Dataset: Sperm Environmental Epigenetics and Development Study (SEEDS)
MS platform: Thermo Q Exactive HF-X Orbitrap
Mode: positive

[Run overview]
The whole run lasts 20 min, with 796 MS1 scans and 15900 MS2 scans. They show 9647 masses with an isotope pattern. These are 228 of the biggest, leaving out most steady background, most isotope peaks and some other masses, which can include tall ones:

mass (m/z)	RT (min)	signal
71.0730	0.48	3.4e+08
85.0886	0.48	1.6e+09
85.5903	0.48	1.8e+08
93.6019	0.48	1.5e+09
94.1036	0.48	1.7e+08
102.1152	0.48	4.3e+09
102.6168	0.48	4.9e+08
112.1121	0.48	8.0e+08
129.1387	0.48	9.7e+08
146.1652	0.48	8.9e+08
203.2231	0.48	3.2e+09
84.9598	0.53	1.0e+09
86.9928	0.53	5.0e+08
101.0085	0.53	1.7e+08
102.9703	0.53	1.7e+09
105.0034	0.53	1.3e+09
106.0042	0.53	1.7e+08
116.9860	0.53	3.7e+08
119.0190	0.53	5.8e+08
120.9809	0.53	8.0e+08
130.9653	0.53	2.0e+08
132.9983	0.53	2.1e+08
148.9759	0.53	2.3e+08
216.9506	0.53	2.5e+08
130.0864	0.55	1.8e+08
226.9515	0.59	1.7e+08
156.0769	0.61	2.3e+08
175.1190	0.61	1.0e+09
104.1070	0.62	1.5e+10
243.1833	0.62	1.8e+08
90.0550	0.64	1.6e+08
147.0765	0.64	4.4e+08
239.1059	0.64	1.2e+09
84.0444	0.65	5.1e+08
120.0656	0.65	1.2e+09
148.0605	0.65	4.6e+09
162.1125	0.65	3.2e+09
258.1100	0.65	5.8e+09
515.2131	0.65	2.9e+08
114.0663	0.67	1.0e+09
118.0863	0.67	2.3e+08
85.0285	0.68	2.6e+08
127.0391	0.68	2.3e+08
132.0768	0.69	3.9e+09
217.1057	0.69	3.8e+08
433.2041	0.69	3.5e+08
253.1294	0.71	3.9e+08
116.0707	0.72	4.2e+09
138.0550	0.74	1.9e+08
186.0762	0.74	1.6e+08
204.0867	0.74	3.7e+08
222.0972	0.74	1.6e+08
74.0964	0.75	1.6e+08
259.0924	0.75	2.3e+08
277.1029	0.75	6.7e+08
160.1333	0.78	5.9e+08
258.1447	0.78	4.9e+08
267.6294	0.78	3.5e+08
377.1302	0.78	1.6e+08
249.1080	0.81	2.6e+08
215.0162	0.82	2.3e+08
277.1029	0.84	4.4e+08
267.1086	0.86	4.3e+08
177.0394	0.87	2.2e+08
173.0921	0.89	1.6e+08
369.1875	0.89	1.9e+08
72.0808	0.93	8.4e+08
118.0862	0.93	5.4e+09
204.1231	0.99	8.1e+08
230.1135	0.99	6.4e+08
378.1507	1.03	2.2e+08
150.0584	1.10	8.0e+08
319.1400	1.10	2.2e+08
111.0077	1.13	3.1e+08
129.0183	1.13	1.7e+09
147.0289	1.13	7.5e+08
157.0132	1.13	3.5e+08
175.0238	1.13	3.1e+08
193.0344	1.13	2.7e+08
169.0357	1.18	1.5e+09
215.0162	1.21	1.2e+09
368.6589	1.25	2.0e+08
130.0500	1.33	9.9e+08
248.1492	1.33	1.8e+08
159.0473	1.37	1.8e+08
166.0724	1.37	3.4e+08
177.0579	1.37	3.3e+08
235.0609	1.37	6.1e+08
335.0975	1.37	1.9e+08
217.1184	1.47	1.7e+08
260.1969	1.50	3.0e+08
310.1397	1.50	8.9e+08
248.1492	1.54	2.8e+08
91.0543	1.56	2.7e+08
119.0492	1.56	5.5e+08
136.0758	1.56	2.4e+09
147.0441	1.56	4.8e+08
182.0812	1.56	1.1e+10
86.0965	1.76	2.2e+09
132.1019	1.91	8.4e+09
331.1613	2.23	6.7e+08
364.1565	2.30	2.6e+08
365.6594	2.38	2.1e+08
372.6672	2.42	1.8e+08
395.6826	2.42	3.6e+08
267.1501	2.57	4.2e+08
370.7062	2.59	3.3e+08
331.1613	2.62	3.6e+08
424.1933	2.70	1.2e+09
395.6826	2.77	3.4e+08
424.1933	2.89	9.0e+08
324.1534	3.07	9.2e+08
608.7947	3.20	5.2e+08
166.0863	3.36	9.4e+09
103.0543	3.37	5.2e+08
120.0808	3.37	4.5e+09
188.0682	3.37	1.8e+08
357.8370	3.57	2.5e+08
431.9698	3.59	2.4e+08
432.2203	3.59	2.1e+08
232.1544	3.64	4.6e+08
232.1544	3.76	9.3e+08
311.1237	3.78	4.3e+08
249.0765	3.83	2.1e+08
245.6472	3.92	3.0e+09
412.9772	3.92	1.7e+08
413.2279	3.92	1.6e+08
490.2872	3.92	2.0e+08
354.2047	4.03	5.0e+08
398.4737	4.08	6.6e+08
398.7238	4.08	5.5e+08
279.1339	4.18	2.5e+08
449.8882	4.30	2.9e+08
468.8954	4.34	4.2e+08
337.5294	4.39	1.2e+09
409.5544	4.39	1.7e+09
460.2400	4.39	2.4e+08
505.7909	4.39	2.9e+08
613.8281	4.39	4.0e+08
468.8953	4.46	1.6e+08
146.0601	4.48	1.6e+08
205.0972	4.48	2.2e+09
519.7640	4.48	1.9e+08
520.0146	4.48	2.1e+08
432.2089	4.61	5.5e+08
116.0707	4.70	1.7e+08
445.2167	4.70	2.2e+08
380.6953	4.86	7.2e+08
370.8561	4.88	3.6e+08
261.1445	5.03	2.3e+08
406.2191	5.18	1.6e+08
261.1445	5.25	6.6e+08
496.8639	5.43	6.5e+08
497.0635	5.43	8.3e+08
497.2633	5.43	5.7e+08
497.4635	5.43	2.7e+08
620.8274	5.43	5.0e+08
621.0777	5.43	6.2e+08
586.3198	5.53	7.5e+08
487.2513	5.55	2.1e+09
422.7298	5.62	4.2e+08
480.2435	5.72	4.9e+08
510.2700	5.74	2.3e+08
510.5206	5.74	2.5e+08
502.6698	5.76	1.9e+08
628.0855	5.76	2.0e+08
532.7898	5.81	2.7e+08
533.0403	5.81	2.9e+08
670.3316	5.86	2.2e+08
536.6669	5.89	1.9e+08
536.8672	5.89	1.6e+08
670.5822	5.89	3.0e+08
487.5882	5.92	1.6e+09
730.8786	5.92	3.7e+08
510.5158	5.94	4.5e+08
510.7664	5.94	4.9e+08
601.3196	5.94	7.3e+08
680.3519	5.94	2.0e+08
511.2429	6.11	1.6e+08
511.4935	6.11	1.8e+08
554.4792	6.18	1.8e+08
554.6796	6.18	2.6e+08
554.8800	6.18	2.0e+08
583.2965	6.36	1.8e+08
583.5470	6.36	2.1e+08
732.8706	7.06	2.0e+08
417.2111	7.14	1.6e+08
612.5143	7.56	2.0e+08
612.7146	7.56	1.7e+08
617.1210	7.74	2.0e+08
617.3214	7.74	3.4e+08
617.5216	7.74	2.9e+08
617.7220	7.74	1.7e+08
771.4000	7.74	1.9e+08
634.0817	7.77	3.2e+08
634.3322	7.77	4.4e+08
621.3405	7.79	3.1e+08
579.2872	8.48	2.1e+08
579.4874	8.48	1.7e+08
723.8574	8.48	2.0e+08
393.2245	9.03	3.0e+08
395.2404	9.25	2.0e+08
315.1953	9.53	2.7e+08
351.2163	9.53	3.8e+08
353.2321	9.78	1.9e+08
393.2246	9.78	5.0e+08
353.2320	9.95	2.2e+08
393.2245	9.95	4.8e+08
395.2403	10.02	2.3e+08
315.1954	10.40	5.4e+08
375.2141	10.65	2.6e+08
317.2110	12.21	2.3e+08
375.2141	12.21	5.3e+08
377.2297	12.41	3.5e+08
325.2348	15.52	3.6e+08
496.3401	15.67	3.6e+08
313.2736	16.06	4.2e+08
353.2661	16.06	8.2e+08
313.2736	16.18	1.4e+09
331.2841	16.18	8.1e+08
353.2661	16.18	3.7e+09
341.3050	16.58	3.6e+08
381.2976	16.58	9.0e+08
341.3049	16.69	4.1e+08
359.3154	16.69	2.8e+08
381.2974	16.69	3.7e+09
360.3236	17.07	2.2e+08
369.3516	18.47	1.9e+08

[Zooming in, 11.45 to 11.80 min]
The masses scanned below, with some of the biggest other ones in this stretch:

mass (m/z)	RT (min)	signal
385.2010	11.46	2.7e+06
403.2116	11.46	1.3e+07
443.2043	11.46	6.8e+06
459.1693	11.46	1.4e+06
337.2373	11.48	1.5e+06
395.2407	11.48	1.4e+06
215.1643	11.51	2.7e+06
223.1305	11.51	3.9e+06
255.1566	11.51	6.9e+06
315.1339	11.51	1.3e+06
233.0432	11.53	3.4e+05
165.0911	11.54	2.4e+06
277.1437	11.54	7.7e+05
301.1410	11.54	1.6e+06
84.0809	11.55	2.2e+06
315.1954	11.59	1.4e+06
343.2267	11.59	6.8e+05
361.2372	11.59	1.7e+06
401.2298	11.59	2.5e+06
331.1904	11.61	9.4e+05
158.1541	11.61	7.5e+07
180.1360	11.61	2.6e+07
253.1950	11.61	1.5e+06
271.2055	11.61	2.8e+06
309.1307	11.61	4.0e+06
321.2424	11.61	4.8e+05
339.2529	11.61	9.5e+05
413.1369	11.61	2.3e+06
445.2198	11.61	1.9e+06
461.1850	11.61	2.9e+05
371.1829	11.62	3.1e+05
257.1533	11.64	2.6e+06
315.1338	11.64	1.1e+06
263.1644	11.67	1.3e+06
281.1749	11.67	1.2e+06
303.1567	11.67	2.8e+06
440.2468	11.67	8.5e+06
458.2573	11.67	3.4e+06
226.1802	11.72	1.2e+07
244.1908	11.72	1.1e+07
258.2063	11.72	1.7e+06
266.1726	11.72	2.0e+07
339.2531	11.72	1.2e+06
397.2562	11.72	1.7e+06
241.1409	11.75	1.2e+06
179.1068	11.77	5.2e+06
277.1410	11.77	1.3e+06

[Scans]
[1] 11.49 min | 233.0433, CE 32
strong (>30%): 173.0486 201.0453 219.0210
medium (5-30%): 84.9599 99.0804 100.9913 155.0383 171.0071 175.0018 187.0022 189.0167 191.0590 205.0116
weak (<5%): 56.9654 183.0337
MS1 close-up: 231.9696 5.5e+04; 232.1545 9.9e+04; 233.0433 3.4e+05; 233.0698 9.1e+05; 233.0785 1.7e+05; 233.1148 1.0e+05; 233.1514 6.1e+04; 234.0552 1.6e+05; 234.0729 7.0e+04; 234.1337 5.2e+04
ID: Not annotated. The spectrum may be mixed.

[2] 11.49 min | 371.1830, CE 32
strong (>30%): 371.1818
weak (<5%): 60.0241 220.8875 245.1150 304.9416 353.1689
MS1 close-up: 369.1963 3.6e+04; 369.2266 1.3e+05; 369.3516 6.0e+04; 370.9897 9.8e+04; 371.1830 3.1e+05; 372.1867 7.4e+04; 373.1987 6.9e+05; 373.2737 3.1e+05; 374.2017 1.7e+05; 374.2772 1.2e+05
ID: Best ion formula, uncertain: C20H28NaO5+. A better scan would help confirm this.

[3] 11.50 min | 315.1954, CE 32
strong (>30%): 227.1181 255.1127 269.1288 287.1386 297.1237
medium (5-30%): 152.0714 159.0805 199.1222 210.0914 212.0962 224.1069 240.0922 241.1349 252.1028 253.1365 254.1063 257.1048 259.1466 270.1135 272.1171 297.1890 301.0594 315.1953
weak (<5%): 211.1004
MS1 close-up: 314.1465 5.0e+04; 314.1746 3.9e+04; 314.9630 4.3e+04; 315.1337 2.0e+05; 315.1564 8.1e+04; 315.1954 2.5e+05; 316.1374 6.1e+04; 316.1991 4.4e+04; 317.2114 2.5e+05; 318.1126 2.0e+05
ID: Likely calcium adduct ion: CaC14H31N2O3+. Estimated probability 0.58. The spectrum may be mixed.

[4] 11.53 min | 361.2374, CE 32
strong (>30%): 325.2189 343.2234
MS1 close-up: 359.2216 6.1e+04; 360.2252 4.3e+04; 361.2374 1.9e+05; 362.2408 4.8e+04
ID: The ion is C22H33O4+. A better scan would help confirm this.

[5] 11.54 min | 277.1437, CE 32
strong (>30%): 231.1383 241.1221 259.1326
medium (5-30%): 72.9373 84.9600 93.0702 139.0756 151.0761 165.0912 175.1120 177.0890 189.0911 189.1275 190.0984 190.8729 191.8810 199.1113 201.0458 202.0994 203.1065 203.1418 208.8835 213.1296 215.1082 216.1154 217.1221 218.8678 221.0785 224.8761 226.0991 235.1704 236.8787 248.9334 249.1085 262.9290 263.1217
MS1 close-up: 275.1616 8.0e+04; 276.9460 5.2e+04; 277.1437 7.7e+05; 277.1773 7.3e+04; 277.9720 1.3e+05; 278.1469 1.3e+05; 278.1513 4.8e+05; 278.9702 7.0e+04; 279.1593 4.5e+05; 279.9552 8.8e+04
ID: Likely formula C16H20O4 ([M+H]+, ion C16H21O4+). Estimated probability 0.81.
Chance of each structure:
CC1=C(C)C(=O)C(CCC2(C)CCC(=O)O2)=C(C)C1=O as [M+H]+: 0.21
CC(=CCC1=C(C)C(=O)C(C)=C(C)C1=O)CCC(=O)O as [M+H]+: 0.16
Tocopheronic acid, CC1=C(C)C(=O)C(CCC(C)(O)CCC(=O)O)=C(C)C1=O as [M+H-H2O]+: 0.07
other: 0.56
Fragment ions:
m/z 93.0702 C7H9+ (loss of C9H12O4)
m/z 139.0756 C8H11O2+ (loss of C8H10O2)
m/z 151.0761 C9H11O2+ (loss of C7H10O2)
m/z 165.0912 C10H13O2+ (loss of C6H8O2)
m/z 175.1120 C12H15O+ (loss of C4H6O3)
m/z 189.0911 C12H13O2+ (loss of C4H8O2)
m/z 189.1275 C13H17O+ (loss of C3H4O3)
m/z 199.1113 C14H15O+ (loss of C2H6O3)
m/z 203.1065 C13H15O2+ (loss of C3H6O2)
m/z 217.1221 C14H17O2+ (loss of C2H4O2)
m/z 226.0991 C15H14O2+•
m/z 231.1383 C15H19O2+ (loss of CH2O2)
m/z 241.1221 C16H17O2+ (loss of 2 H2O)
m/z 259.1326 C16H19O3+ (loss of H2O)

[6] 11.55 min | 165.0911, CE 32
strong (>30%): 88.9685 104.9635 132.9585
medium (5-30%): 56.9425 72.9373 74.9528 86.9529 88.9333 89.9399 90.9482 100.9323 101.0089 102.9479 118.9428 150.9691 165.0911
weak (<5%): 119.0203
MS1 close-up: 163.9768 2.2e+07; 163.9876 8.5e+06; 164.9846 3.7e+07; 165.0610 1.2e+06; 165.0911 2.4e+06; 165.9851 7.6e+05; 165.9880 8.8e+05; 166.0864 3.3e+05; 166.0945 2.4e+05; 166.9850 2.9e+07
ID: Likely inorganic or metal-containing ion. Estimated probability 0.80. The spectrum may be mixed.

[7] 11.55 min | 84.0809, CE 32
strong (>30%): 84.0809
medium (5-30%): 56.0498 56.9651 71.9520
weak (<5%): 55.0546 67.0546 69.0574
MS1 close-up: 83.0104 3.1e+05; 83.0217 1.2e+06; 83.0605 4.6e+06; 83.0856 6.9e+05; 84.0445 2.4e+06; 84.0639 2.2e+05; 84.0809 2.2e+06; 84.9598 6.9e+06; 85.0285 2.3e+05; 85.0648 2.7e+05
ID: The ion is C5H10N+. Estimated probability 1.00.
Chance of each structure:
Prolinol, OCC1CCCN1 as [M+H-H2O]+: 0.19
piperidin-3-ol, OC1CCCNC1 as [M+H-H2O]+: 0.10
Tetrahydropyridine, C1=CNCCC1 as [M+H]+: 0.05
other: 0.66
Fragment ions:
m/z 55.0546 C4H7+ (loss of CH3N)
m/z 56.0498 C3H6N+ (loss of C2H4)
m/z 67.0546 C5H7+ (loss of NH3)
m/z 84.0809 precursor

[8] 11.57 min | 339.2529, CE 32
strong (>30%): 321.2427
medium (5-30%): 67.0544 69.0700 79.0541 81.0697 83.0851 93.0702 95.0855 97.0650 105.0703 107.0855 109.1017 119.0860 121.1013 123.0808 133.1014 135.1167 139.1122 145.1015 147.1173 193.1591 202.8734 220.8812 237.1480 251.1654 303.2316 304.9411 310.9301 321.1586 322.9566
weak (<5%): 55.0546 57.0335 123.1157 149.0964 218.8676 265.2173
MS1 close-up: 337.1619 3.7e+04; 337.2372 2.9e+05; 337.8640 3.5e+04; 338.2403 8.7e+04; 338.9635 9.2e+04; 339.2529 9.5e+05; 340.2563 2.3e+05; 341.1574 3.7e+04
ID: The ion is C20H35O4+. Estimated probability 1.00.
Fragment ions:
m/z 55.0546 C4H7+
m/z 57.0335 C3H5O+
m/z 67.0544 C5H7+
m/z 69.0700 C5H9+
m/z 79.0541 C6H7+
m/z 81.0697 C6H9+
m/z 83.0851 C6H11+
m/z 93.0702 C7H9+
m/z 95.0855 C7H11+
m/z 97.0650 C6H9O+
m/z 105.0703 C8H9+
m/z 107.0855 C8H11+
m/z 109.1017 C8H13+
m/z 119.0860 C9H11+
m/z 121.1013 C9H13+
m/z 123.0808 C8H11O+
m/z 133.1014 C10H13+
m/z 135.1167 C10H15+
m/z 139.1122 C9H15O+
m/z 145.1015 C11H13+
m/z 147.1173 C11H15+ (loss of C9H20O4)
m/z 149.0964 C10H13O+ (loss of C10H22O3)
m/z 193.1591 C13H21O+ (loss of C7H14O3)
m/z 237.1480 C14H21O3+ (loss of C6H14O)
m/z 251.1654 C15H23O3+ (loss of C5H12O)
m/z 265.2173 C17H29O2+ (loss of C3H6O2)
m/z 303.2316 C20H31O2+ (loss of 2 H2O)
m/z 321.2427 C20H33O3+ (loss of H2O)

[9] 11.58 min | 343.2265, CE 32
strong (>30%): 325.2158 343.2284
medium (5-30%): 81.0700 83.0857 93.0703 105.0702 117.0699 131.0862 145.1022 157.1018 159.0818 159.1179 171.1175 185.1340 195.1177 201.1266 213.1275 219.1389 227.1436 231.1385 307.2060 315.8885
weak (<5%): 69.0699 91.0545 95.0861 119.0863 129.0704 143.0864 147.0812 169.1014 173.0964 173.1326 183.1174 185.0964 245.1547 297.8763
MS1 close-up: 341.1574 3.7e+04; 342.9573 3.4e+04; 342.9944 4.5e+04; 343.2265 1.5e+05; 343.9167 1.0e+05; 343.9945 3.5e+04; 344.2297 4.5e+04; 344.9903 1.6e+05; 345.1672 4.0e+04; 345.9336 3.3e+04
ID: The ion is C22H31O3+. Estimated probability 1.00.
Fragment ions:
m/z 69.0699 C5H9+
m/z 81.0700 C6H9+
m/z 83.0857 C6H11+
m/z 91.0545 C7H7+
m/z 93.0703 C7H9+
m/z 95.0861 C7H11+
m/z 105.0702 C8H9+
m/z 117.0699 C9H9+
m/z 119.0863 C9H11+
m/z 129.0704 C10H9+
m/z 131.0862 C10H11+
m/z 143.0864 C11H11+
m/z 145.1022 C11H13+ (loss of C11H18O3)
m/z 147.0812 C10H11O+ (loss of C12H20O2)
m/z 157.1018 C12H13+ (loss of C10H18O3)
m/z 159.1179 C12H15+ (loss of C10H16O3)
m/z 169.1014 C13H13+ (loss of C9H18O3)
m/z 171.1175 C13H15+ (loss of C9H16O3)
m/z 173.0964 C12H13O+ (loss of C10H18O2)
m/z 173.1326 C13H17+ (loss of C9H14O3)
m/z 183.1174 C14H15+ (loss of C8H16O3)
m/z 185.0964 C13H13O+ (loss of C9H18O2)
m/z 195.1177 C15H15+ (loss of C7H16O3)
m/z 201.1266 C14H17O+ (loss of C8H14O2)
m/z 213.1275 C15H17O+ (loss of C7H14O2)
m/z 219.1389 C14H19O2+ (loss of C8H12O)
m/z 227.1436 C16H19O+ (loss of C6H12O2)
m/z 231.1385 C15H19O2+ (loss of C7H12O)
m/z 245.1547 C16H21O2+ (loss of C6H10O)
m/z 307.2060 C22H27O+ (loss of 2 H2O)
m/z 325.2158 C22H29O2+ (loss of H2O)
m/z 343.2284 precursor

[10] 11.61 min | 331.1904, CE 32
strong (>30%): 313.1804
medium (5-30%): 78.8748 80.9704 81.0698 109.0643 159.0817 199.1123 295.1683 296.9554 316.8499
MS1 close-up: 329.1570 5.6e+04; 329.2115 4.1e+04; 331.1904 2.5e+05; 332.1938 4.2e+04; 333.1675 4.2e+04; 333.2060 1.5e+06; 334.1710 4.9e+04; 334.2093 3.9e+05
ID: The ion is C20H27O4+. Estimated probability 0.98.
Fragment ions:
m/z 81.0698 C6H9+
m/z 109.0643 C7H9O+
m/z 199.1123 C14H15O+ (loss of C6H12O3)
m/z 313.1804 C20H25O3+ (loss of H2O)

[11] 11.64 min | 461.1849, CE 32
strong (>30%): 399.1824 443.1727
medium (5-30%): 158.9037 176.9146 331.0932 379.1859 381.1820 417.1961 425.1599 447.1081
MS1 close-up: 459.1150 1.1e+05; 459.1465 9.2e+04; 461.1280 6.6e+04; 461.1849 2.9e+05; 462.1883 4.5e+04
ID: Formula C23H21FN8O2 ([M+H]+), rings plus double bonds: 17. No structure assigned.
Fragment ions:
m/z 331.0932 C17H11N6O2+ (loss of C6H11FN2)
m/z 381.1820 C23H21N6+ (loss of HFN2O2)
m/z 417.1961 C22H22FN8+ (loss of CO2)
m/z 425.1599 C23H19N7O2+•
m/z 443.1727 C23H20FN8O+ (loss of H2O)

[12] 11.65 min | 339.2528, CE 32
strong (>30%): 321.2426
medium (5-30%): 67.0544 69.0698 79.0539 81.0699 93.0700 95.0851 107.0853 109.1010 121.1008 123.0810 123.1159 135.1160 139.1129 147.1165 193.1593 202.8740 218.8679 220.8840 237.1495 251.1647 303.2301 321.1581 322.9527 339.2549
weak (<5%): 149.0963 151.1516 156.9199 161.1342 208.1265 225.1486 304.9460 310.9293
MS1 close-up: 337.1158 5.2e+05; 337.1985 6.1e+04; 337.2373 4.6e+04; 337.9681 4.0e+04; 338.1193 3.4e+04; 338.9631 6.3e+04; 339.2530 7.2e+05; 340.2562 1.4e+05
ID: Likely formula C20H34O4 ([M+H]+, ion C20H35O4+). Estimated probability 0.94.
Fragment ions:
m/z 67.0544 C5H7+
m/z 69.0698 C5H9+
m/z 79.0539 C6H7+
m/z 81.0699 C6H9+
m/z 93.0700 C7H9+
m/z 95.0851 C7H11+
m/z 107.0853 C8H11+
m/z 109.1010 C8H13+
m/z 121.1008 C9H13+
m/z 123.0810 C8H11O+
m/z 135.1160 C10H15+
m/z 139.1129 C9H15O+
m/z 147.1165 C11H15+ (loss of C9H20O4)
m/z 149.0963 C10H13O+ (loss of C10H22O3)
m/z 193.1593 C13H21O+ (loss of C7H14O3)
m/z 225.1486 C13H21O3+ (loss of C7H14O)
m/z 237.1495 C14H21O3+ (loss of C6H14O)
m/z 251.1647 C15H23O3+ (loss of C5H12O)
m/z 321.2426 C20H33O3+ (loss of H2O)
m/z 339.2549 precursor

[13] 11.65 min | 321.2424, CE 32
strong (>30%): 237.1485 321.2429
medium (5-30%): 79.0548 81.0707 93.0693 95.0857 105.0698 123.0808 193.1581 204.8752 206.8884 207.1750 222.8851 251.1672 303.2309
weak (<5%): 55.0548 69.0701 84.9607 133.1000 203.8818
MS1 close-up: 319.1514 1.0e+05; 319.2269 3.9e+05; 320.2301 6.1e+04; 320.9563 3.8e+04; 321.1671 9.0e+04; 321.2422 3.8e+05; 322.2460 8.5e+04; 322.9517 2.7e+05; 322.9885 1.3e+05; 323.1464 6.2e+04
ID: Comes out with scan 12, and the two masses fit one molecule, C20H34O4, as [M+H]+ there and [M+H-H2O]+ here. That would make the ion C20H33O3+.
Fragment ions:
m/z 55.0548 C4H7+
m/z 69.0701 C5H9+
m/z 79.0548 C6H7+
m/z 81.0707 C6H9+
m/z 93.0693 C7H9+
m/z 95.0857 C7H11+
m/z 105.0698 C8H9+
m/z 123.0808 C8H11O+ (loss of C12H22O2)
m/z 193.1581 C13H21O+ (loss of C7H12O2)
m/z 207.1750 C14H23O+ (loss of C6H10O2)
m/z 237.1485 C14H21O3+ (loss of C6H12)
m/z 321.2429 precursor

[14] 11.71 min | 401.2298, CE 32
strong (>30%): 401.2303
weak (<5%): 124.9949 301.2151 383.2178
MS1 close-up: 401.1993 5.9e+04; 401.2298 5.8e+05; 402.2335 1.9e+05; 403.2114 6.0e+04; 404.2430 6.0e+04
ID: Best ion formula, uncertain: C22H34NaO5+. Estimated probability 0.88.
Fragment ions:
m/z 301.2151 C18H30NaO2+ (loss of C4H4O3)
m/z 401.2303 precursor

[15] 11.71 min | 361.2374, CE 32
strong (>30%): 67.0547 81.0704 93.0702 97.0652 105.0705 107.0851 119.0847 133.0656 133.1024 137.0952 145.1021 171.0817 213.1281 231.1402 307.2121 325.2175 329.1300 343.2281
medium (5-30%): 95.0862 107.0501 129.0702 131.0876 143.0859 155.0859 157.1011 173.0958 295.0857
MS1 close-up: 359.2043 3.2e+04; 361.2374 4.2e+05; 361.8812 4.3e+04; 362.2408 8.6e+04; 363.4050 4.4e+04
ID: The ion is C22H33O4+. Estimated probability 1.00.
Chance of each structure for C22H32O4 [M+H]+:
Iloprost, CC#CCC(C)C(O)C=CC1C(O)CC2CC(=CCCCC(=O)O)CC21: 0.10
other: 0.90
Fragment ions:
m/z 67.0547 C5H7+
m/z 81.0704 C6H9+
m/z 93.0702 C7H9+
m/z 95.0862 C7H11+
m/z 97.0652 C6H9O+
m/z 105.0705 C8H9+
m/z 107.0501 C7H7O+
m/z 107.0851 C8H11+
m/z 119.0847 C9H11+
m/z 129.0702 C10H9+
m/z 133.0656 C9H9O+
m/z 143.0859 C11H11+
m/z 145.1021 C11H13+
m/z 155.0859 C12H11+
m/z 157.1011 C12H13+
m/z 173.0958 C12H13O+ (loss of C10H20O3)
m/z 213.1281 C15H17O+ (loss of C7H16O3)
m/z 325.2175 C22H29O2+ (loss of 2 H2O)
m/z 343.2281 C22H31O3+ (loss of H2O)

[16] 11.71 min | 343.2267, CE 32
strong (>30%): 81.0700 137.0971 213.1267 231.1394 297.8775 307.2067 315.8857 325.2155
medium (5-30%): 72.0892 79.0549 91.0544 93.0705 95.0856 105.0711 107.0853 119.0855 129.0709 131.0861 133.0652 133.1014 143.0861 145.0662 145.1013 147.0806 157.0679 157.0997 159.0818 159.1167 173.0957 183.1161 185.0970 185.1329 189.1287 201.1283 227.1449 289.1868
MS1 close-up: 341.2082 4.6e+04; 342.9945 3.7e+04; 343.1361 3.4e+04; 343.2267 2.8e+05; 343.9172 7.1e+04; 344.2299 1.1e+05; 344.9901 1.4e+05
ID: Neutral losses: H2O to 325.2155, 2 H2O to 307.2067. Small ions: 159.1167 C12H15+, 145.1013 C11H13+, 143.0861 C11H11+, 133.1014 C10H13+, 131.0861 C10H11+, 119.0855 C9H11+, 107.0853 C8H11+, 95.0856 C7H11+, 93.0705 C7H9+, 91.0544 C7H7+, 81.0700 C6H9+. Commonly read as 91.0544 (benzyl or tropylium), though other structures fit.

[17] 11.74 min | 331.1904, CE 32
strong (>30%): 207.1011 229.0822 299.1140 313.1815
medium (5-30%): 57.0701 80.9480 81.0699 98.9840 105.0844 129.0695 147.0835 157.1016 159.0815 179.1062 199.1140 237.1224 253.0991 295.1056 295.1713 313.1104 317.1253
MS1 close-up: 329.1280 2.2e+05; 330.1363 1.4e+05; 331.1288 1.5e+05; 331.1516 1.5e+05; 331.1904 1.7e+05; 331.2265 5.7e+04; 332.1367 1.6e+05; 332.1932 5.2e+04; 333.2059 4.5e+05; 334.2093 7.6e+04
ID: Best ion formula, uncertain: C20H27O4+. The spectrum may be mixed.

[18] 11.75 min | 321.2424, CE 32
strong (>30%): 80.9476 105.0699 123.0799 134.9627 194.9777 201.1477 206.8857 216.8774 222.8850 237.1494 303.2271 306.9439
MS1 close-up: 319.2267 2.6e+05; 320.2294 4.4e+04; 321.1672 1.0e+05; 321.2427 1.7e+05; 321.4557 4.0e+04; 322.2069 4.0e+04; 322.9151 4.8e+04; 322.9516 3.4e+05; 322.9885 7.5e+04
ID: Appears at about the same time as scan 12, and together they fit one molecule, C20H34O4, as [M+H]+ there and [M+H-H2O]+ here. The ion is then C20H33O3+.

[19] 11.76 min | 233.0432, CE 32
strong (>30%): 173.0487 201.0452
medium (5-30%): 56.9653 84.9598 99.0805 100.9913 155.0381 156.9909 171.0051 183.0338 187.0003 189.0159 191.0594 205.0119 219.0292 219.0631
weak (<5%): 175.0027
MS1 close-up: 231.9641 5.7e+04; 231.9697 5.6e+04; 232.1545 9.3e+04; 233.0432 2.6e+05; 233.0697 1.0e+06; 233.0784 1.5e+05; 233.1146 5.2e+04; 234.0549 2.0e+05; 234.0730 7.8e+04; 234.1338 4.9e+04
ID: No annotation. The spectrum may be mixed.

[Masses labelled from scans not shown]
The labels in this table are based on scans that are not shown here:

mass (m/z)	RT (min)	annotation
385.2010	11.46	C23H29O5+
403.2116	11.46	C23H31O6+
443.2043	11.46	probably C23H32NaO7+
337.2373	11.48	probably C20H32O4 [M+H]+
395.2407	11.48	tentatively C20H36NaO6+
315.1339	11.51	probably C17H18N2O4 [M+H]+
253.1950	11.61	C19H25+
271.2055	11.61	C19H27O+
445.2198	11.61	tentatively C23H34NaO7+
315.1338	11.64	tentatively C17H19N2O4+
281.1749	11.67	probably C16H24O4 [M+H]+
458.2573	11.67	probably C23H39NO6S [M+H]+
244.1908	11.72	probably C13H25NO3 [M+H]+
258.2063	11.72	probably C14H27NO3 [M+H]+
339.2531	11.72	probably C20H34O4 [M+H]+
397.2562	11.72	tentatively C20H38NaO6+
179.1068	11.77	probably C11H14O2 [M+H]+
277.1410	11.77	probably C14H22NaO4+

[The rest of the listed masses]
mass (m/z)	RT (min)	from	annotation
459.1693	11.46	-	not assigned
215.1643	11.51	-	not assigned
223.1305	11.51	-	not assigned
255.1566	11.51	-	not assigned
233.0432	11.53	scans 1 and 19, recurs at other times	not assigned (perhaps background, or a peak's tail)
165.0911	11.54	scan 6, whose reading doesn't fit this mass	not assigned
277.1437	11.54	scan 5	probably C16H20O4 [M+H]+
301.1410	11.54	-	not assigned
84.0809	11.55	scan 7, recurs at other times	C5H10N+ (perhaps background, or a peak's tail)
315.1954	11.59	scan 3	probably a calcium adduct ion
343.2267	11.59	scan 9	C22H31O3+
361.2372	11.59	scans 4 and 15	probably C22H33O4+
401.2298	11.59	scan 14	tentatively C22H34NaO5+
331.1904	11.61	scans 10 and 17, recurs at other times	C20H27O4+ (perhaps background, or a peak's tail)
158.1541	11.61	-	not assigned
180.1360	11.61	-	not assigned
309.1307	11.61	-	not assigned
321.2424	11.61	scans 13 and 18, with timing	probably [M+H-H2O]+ of the molecule that gives 339.2529 (C20H34O4)
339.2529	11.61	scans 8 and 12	probably C20H34O4 [M+H]+
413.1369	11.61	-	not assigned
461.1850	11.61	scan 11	probably C23H21FN8O2 [M+H]+
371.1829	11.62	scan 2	tentatively C20H28NaO5+
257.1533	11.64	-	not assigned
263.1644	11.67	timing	probably [M+H-H2O]+ of the molecule that gives 281.1749 (C16H24O4)
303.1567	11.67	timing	probably [M+Na]+ of the molecule that gives 281.1749 (C16H24O4)
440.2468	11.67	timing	probably [M+H-H2O]+ of the molecule that gives 458.2573 (C23H39NO6S)
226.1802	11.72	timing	probably [M+H-H2O]+ of the molecule that gives 244.1908 (C13H25NO3)
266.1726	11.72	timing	probably [M+Na]+ of the molecule that gives 244.1908 (C13H25NO3)
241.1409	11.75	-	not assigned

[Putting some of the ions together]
- At 11.61 min, 2 masses probably come from one molecule, C20H34O4: 339.2529 [M+H]+ and 321.2424 [M+H-H2O]+.
- At 11.67 min, 2 masses probably come from one molecule, C23H39NO6S: 458.2573 [M+H]+ and 440.2468 [M+H-H2O]+.
- At 11.67 min, 3 masses probably come from one molecule, C16H24O4: 281.1749 [M+H]+, 303.1567 [M+Na]+ and 263.1644 [M+H-H2O]+.
- At 11.72 min, 3 masses probably come from one molecule, C13H25NO3: 244.1908 [M+H]+, 266.1726 [M+Na]+ and 226.1802 [M+H-H2O]+.